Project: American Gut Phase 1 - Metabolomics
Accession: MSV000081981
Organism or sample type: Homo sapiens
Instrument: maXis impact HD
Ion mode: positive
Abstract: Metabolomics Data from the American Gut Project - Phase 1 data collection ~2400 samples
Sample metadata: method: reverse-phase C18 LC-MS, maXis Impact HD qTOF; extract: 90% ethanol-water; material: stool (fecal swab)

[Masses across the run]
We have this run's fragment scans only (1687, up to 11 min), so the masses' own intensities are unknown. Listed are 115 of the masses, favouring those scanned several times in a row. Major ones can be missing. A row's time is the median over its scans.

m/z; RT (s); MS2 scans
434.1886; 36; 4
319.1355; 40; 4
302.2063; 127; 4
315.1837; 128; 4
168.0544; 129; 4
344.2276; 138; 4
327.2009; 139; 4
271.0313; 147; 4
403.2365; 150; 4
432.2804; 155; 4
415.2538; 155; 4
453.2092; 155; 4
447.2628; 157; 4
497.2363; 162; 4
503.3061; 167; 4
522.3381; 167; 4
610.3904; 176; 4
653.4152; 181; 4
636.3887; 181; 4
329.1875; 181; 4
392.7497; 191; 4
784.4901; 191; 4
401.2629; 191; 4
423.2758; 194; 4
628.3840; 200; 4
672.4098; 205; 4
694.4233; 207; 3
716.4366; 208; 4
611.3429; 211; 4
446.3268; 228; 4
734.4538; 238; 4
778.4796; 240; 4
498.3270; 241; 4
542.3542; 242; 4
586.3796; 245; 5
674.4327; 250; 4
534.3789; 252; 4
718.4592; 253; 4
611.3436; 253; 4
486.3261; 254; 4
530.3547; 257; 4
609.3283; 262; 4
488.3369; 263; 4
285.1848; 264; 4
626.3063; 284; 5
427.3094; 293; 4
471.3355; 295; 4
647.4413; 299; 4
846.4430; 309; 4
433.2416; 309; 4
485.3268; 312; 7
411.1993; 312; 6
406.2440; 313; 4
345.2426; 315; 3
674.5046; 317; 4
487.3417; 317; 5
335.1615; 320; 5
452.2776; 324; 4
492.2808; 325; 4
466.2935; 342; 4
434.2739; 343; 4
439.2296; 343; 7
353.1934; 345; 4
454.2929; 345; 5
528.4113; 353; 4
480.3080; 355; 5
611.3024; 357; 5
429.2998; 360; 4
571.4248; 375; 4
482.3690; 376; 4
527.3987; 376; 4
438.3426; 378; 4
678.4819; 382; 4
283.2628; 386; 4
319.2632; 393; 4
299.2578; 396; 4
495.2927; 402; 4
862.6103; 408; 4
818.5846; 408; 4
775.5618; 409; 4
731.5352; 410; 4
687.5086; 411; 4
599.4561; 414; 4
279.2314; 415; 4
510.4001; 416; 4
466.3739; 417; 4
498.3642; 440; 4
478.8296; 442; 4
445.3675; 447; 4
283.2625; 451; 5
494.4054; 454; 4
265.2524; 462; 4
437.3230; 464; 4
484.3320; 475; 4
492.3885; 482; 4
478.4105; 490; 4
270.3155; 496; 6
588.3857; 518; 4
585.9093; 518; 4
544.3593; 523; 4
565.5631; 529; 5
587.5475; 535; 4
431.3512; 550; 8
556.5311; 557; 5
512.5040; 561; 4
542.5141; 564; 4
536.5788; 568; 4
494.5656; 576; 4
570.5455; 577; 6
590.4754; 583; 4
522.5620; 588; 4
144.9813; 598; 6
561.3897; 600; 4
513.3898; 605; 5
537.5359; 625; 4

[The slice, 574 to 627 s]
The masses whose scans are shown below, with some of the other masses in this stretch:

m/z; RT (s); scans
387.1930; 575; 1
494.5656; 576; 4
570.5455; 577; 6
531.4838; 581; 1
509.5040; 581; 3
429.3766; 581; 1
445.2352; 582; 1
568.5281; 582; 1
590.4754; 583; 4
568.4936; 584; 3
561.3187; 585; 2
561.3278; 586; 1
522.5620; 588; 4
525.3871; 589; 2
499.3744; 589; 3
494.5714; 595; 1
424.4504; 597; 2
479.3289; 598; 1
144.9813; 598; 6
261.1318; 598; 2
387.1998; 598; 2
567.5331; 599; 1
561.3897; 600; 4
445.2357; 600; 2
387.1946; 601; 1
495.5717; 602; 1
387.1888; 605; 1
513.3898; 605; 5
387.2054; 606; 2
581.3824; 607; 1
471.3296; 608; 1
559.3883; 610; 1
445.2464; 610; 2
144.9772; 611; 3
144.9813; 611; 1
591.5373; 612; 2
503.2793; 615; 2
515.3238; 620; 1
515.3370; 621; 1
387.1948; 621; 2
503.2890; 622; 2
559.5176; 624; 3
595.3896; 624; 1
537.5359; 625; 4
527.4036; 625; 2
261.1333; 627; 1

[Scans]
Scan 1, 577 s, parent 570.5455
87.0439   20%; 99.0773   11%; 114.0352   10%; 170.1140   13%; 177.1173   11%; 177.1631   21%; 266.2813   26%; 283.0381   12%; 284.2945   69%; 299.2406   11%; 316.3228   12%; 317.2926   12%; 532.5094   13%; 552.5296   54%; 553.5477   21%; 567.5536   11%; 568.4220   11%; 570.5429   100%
Likely the lipid Cer 35:0;O3 (C35H71NO4, [M+H]+).

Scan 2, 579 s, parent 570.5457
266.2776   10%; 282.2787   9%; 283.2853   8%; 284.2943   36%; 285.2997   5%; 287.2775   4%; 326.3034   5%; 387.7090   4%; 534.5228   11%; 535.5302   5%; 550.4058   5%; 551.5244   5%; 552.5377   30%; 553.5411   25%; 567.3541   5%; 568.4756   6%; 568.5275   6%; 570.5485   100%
Likely the lipid Cer 35:0;O3 (C35H71NO4, [M+H]+). Confidence 0.75.
Peak formulas, by exact mass:
  282.2787 C18H36NO+
  284.2943 C18H38NO+
  326.3034 C20H40NO2+
  534.5228 C35H68NO2+ (2 H2O lost)
  570.5485 precursor

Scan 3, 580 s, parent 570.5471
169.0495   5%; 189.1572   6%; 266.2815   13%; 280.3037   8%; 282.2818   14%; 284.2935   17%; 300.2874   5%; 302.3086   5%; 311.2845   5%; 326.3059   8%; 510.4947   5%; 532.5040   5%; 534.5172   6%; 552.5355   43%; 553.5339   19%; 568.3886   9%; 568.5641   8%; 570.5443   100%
A weak lead: Cer 35:0;O3, C35H71NO4, [M+H]+.

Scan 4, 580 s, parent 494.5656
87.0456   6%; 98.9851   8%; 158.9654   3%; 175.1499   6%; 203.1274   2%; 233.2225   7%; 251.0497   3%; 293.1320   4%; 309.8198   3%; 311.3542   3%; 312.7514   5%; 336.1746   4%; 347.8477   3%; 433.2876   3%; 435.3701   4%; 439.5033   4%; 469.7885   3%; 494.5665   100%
Best ion formula, uncertain: C34H72N+. This scan alone may not settle the call.

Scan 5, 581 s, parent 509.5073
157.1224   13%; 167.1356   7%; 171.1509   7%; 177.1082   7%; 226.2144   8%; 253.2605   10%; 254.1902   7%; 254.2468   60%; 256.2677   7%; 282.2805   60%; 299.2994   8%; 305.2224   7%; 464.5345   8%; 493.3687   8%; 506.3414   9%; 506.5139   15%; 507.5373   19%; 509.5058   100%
Best ion formula, uncertain: C32H65N2O2+. This scan alone may not settle the call.

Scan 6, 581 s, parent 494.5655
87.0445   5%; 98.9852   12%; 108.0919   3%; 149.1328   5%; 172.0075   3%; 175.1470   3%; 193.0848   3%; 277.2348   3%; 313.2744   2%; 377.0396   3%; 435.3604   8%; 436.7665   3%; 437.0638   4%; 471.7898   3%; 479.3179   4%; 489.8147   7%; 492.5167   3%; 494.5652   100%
Best ion formula, uncertain: C34H72N+.

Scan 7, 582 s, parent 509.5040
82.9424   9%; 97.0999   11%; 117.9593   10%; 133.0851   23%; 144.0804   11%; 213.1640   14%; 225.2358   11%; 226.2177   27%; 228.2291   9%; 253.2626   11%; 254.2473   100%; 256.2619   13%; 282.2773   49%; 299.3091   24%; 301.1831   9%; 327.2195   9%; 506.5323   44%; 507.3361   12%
Best ion formula, uncertain: C32H65N2O2+. This scan alone may not settle the call. Confidence 0.77.
Structure candidates for C32H64N2O2 [M+H]+, most likely first:
  N-[2-(tetradecanoylamino)ethyl]hexadecanamide, CCCCCCCCCCCCCCCC(=O)NCCNC(=O)CCCCCCCCCCCCC 0.11
  N-[4-(tetradecanoylamino)butyl]tetradecanamide, CCCCCCCCCCCCCC(=O)NCCCCNC(=O)CCCCCCCCCCCCC 0.03
  something else 0.86
Peak formulas, by exact mass:
  213.1640 C16H21+
  253.2626 C16H33N2+
  254.2473 C16H32NO+
  256.2619 C16H34NO+
  282.2773 C18H36NO+

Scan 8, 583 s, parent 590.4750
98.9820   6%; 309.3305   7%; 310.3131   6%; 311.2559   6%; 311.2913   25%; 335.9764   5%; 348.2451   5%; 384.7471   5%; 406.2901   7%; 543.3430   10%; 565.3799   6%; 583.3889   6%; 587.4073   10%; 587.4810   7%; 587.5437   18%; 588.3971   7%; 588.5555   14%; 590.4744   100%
Best ion formula, uncertain: C34H65NNaO5+. Another ion of the same compound would help confirm this.

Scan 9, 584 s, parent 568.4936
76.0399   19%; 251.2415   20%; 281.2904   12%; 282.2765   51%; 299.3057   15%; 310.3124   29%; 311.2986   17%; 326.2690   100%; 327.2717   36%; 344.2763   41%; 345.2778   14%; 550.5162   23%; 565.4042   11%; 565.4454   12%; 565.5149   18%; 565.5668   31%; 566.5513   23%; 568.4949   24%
Best ion formula, uncertain: C34H66NO5+.

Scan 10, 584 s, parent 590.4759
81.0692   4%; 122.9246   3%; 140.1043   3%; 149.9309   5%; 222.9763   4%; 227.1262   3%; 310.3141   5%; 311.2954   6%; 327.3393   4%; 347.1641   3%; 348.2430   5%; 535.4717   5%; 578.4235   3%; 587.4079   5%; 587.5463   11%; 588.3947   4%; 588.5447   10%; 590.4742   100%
Best ion formula, uncertain: C34H65NNaO5+. Another ion of the same compound would help confirm this.

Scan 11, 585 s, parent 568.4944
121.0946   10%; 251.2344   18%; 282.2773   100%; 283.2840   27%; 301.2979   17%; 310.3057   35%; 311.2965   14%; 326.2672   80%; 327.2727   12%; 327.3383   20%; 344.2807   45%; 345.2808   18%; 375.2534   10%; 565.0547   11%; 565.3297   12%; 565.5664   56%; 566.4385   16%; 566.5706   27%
Best ion formula, uncertain: C34H66NO5+.

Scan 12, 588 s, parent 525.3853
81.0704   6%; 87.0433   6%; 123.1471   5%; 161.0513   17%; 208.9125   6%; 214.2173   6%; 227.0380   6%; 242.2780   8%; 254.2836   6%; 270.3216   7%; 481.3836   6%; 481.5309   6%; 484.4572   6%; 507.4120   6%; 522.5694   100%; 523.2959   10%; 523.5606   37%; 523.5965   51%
By mass alone: 87.0433 C4H7O2+, 81.0704 C6H9+.

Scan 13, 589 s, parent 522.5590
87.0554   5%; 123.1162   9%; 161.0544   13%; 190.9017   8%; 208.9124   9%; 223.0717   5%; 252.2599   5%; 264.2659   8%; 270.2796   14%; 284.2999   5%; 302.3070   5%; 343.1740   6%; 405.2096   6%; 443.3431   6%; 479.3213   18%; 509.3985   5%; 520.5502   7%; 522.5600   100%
By mass alone: 123.1162 C9H15+, 87.0554 C3H7N2O+.

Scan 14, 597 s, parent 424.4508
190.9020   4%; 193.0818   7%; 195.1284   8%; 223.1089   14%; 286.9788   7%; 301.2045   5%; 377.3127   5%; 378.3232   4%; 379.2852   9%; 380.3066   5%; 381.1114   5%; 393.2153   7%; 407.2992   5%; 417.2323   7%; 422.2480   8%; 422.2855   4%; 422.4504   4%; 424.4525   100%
Best ion formula, uncertain: C28H58NO+. This scan alone may not settle the call.

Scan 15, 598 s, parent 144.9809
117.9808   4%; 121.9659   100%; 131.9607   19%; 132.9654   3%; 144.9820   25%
Likely inorganic or metal-containing ion. Confidence 0.80.

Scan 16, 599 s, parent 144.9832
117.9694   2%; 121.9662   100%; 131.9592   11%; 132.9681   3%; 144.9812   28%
Best ion formula, uncertain: C5H2N2NaS+. This scan alone may not settle the call. Some main peaks are unassigned, so the spectrum may be mixed.

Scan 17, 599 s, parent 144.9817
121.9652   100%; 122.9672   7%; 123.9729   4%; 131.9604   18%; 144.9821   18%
Best ion formula, uncertain: C2H7ClO3P+. Some main peaks are unassigned, so the spectrum may be mixed.

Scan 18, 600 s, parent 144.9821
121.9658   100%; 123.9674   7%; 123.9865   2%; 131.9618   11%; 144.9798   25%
Likely inorganic or metal-containing ion. Confidence 0.80.

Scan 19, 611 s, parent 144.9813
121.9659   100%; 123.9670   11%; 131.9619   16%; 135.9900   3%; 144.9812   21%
Likely inorganic or metal-containing ion. Confidence 0.80.

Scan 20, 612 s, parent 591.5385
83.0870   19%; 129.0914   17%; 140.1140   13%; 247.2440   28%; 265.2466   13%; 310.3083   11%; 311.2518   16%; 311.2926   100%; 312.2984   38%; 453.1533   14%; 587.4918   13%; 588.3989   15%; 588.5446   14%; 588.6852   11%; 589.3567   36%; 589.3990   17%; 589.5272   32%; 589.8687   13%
Composition C38H71O4+; not identified further. This scan alone may not settle the call. Some main peaks are unassigned, so the spectrum may be mixed.

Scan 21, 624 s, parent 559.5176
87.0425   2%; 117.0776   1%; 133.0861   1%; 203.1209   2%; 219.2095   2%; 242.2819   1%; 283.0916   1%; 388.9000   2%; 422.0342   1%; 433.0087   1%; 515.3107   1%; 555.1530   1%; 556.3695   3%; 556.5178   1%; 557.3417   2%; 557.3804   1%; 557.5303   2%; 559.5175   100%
Best ion formula, uncertain: C34H68N2NaO2+. Another ion of the same compound would help confirm this.

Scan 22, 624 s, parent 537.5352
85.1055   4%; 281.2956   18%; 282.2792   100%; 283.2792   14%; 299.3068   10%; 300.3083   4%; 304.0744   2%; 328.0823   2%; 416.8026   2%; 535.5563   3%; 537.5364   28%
Tentatively N-[2-(hexadecanoylamino)ethyl]hexadecanamide, CCCCCCCCCCCCCCCC(=O)NCCNC(=O)CCCCCCCCCCCCCCC or a related isomer (C34H68N2O2, [M+H]+). Confidence 0.63. Class: Fatty Acyls. This scan alone may not settle the call.
Peak formulas, by exact mass:
  281.2956 C18H37N2+
  282.2792 C18H36NO+
  299.3068 C18H39N2O+
  537.5364 precursor

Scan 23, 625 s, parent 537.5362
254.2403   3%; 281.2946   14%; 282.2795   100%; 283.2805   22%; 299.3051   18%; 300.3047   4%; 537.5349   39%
Tentatively N-[2-(hexadecanoylamino)ethyl]hexadecanamide, CCCCCCCCCCCCCCCC(=O)NCCNC(=O)CCCCCCCCCCCCCCC or a related isomer (C34H68N2O2, [M+H]+). Confidence 0.68. Class: Fatty Acyls.
Peak formulas, by exact mass:
  281.2946 C18H37N2+
  282.2795 C18H36NO+
  299.3051 C18H39N2O+
  537.5349 precursor

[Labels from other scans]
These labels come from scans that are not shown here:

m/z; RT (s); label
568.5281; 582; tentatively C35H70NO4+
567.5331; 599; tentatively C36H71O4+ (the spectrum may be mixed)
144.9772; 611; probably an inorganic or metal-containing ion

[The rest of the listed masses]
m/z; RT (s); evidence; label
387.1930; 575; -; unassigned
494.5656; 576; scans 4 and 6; tentatively C34H72N+
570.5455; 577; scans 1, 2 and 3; likely Cer 35:0;O3, C35H71NO4 [M+H]+
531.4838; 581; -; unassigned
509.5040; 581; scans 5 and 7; tentatively C32H65N2O2+
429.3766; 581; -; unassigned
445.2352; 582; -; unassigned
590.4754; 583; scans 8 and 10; tentatively C34H65NNaO5+
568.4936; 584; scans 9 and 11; tentatively C34H66NO5+
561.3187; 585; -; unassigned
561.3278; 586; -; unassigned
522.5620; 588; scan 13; unassigned
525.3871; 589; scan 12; unassigned
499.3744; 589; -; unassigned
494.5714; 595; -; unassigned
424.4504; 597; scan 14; tentatively C28H58NO+
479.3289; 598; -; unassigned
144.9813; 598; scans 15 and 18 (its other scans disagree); probably an inorganic or metal-containing ion
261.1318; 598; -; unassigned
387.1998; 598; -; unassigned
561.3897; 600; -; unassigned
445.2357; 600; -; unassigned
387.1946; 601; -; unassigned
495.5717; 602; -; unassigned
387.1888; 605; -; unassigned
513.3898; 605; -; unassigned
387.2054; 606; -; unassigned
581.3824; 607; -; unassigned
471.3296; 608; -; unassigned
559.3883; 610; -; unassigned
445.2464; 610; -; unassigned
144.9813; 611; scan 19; probably an inorganic or metal-containing ion
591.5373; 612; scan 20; probably C38H71O4+ (the spectrum may be mixed)
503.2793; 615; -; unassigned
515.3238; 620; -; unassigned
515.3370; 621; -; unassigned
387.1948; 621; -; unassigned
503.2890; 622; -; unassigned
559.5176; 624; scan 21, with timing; probably [M+Na]+ of the molecule that gives 537.5359 (tentatively N-[2-(hexadecanoylamino)ethyl]hexadecanamide or an isomer), usually a lab contaminant
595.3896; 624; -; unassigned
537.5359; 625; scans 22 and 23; tentatively N-[2-(hexadecanoylamino)ethyl]hexadecanamide or an isomer, C34H68N2O2 [M+H]+, usually a lab contaminant
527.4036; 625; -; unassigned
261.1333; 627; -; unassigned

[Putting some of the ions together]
- At 625 s, 2 masses probably come from one molecule, tentatively N-[2-(hexadecanoylamino)ethyl]hexadecanamide or an isomer (C34H68N2O2), usually a lab contaminant: 537.5359 [M+H]+ and 559.5176 [M+Na]+.